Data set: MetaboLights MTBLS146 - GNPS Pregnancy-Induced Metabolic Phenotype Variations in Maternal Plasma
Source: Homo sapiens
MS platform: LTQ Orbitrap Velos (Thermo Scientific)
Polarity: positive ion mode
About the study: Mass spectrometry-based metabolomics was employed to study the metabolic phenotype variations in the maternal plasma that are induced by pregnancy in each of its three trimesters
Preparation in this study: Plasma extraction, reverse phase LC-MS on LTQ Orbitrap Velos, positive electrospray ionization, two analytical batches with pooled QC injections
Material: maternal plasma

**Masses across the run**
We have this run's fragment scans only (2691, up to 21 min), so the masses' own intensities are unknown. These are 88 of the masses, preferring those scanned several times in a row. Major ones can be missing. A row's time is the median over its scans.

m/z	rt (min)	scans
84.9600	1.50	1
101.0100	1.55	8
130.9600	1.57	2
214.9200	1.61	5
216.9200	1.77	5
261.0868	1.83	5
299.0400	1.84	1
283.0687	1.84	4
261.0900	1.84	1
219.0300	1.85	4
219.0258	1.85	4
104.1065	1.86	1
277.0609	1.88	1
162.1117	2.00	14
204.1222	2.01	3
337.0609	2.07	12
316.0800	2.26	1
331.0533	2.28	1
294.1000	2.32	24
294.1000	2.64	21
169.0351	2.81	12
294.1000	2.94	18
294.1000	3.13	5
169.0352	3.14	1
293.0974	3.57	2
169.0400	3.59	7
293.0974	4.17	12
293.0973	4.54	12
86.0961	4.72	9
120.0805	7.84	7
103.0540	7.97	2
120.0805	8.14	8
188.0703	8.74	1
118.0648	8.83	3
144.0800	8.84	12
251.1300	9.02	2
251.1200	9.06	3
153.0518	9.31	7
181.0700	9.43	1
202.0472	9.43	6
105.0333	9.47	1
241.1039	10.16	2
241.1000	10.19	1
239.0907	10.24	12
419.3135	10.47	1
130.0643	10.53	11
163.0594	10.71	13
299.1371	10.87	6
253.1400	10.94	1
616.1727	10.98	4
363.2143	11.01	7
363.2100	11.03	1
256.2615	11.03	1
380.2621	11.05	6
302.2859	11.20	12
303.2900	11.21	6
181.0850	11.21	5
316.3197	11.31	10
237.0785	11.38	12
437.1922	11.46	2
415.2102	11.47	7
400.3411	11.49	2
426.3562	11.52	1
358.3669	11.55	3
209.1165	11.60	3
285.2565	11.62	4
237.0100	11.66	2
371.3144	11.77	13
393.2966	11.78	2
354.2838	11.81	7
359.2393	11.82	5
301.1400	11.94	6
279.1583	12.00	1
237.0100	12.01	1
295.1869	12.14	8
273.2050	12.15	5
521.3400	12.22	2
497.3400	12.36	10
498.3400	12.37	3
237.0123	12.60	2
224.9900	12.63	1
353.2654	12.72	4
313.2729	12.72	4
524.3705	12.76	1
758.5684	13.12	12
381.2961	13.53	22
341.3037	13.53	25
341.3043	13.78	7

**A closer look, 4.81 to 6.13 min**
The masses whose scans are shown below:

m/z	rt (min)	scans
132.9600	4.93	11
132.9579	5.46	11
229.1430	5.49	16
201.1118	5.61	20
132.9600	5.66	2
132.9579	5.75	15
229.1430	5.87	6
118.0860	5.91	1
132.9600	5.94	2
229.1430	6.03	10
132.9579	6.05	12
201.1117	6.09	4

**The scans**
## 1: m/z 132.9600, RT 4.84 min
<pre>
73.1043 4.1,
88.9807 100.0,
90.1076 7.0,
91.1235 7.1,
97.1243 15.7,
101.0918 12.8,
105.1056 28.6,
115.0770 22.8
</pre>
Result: Likely inorganic or metal-containing ion. This scan alone may not settle the call. Estimated probability 0.78.

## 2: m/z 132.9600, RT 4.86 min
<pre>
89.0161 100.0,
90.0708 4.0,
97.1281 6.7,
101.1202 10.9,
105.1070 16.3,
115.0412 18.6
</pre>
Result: Likely inorganic or metal-containing ion. This scan alone may not settle the call. Estimated probability 0.78.

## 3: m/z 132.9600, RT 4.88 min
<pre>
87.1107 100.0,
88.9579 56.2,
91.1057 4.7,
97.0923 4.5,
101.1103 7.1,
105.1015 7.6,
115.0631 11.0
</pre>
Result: Likely inorganic or metal-containing ion. This scan alone may not settle the call. Estimated probability 0.78.

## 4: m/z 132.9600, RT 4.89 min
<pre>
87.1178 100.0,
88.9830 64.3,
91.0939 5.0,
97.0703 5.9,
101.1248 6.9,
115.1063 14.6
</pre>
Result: Likely inorganic or metal-containing ion. This scan alone may not settle the call. Estimated probability 0.78.

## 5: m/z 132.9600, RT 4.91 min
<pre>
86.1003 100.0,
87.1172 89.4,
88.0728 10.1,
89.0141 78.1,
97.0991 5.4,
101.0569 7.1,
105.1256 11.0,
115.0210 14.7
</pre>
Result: Likely inorganic or metal-containing ion. This scan alone may not settle the call. Estimated probability 0.78.

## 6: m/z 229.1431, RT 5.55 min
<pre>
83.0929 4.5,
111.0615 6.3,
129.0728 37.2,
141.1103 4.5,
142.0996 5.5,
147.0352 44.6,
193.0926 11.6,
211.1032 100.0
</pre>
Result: Ion formula C12H21O4+; adduct and structure open. This scan alone may not settle the call. Some main peaks are unassigned, so the spectrum may be mixed.

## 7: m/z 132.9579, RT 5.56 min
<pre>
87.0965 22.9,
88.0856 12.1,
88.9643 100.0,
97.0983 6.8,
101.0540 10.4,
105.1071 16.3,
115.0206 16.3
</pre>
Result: Likely inorganic or metal-containing ion. This scan alone may not settle the call. Estimated probability 0.73.

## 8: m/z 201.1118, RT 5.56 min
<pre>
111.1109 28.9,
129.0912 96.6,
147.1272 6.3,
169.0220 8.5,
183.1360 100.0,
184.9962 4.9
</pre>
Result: Ion formula probably C10H17O4+. This scan alone may not settle the call. Some main peaks are unassigned, so the spectrum may be mixed.

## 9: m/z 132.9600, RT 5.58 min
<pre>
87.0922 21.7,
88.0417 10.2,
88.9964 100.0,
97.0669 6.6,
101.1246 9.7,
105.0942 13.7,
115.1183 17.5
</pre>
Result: Likely inorganic or metal-containing ion. This scan alone may not settle the call. Estimated probability 0.78.

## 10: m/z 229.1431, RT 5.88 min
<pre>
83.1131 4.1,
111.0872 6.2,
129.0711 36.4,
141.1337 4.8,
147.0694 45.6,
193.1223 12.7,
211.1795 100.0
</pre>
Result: Ion formula probably C12H21O4+. This scan alone may not settle the call. Some main peaks are unassigned, so the spectrum may be mixed.

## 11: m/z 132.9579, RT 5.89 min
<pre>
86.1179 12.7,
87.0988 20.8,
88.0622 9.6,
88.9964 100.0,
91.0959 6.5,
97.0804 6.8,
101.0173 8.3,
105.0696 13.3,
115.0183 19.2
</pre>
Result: Likely inorganic or metal-containing ion. This scan alone may not settle the call. Estimated probability 0.74.

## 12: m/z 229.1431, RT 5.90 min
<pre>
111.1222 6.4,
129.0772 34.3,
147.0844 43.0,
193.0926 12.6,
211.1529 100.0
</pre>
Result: Ion formula probably C12H21O4+. This scan alone may not settle the call. Some main peaks are unassigned, so the spectrum may be mixed.

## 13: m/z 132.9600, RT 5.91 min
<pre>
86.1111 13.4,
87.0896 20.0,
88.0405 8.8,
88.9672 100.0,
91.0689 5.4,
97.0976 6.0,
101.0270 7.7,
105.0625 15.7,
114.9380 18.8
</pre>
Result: Likely inorganic or metal-containing ion. This scan alone may not settle the call. Estimated probability 0.78.

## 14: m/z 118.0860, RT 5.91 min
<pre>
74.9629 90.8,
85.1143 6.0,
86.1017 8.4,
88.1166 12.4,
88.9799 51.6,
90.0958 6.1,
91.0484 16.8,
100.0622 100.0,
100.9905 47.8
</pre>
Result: Ion formula probably C5H12NO2+. Some main peaks are unassigned, so the spectrum may be mixed.

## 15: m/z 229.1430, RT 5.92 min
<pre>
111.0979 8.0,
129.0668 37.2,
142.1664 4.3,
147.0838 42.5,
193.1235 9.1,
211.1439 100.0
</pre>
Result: Ion formula probably C12H21O4+. This scan alone may not settle the call. Some main peaks are unassigned, so the spectrum may be mixed.

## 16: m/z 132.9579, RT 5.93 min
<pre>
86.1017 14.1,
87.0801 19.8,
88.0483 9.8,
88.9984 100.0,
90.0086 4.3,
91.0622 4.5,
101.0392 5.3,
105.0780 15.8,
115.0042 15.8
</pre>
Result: Likely inorganic or metal-containing ion. This scan alone may not settle the call. Estimated probability 0.75.

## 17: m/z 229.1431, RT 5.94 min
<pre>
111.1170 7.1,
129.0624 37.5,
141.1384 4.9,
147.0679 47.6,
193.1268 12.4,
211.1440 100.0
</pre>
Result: Ion formula probably C12H21O4+. This scan alone may not settle the call. Some main peaks are unassigned, so the spectrum may be mixed.

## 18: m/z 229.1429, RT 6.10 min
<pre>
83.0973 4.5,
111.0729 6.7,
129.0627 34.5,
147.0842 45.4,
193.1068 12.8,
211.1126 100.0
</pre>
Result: Ion formula probably C12H21O4+. This scan alone may not settle the call. Some main peaks are unassigned, so the spectrum may be mixed.

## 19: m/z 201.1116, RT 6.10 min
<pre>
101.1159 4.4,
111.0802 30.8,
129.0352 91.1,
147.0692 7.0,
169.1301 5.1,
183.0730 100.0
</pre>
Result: Ion formula probably C10H17O4+. This scan alone may not settle the call. Some main peaks are unassigned, so the spectrum may be mixed.

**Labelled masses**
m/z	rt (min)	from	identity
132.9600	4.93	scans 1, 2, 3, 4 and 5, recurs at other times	probably an inorganic or metal-containing ion (perhaps background, or a peak's tail)
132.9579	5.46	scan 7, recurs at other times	probably an inorganic or metal-containing ion (perhaps background, or a peak's tail)
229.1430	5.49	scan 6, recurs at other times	probably C12H21O4+ (the spectrum may be mixed) (perhaps background, or a peak's tail)
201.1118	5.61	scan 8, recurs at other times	tentatively C10H17O4+ (the spectrum may be mixed) (perhaps background, or a peak's tail)
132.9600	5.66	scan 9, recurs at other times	probably an inorganic or metal-containing ion (perhaps background, or a peak's tail)
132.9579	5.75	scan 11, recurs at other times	probably an inorganic or metal-containing ion (perhaps background, or a peak's tail)
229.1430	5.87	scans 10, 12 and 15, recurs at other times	tentatively C12H21O4+ (the spectrum may be mixed) (perhaps background, or a peak's tail)
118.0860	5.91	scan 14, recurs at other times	tentatively C5H12NO2+ (the spectrum may be mixed) (perhaps background, or a peak's tail)
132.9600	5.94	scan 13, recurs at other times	probably an inorganic or metal-containing ion (perhaps background, or a peak's tail)
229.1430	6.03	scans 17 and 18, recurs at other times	tentatively C12H21O4+ (the spectrum may be mixed) (perhaps background, or a peak's tail)
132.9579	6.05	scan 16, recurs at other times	probably an inorganic or metal-containing ion (perhaps background, or a peak's tail)
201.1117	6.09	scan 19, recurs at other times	tentatively C10H17O4+ (the spectrum may be mixed) (perhaps background, or a peak's tail)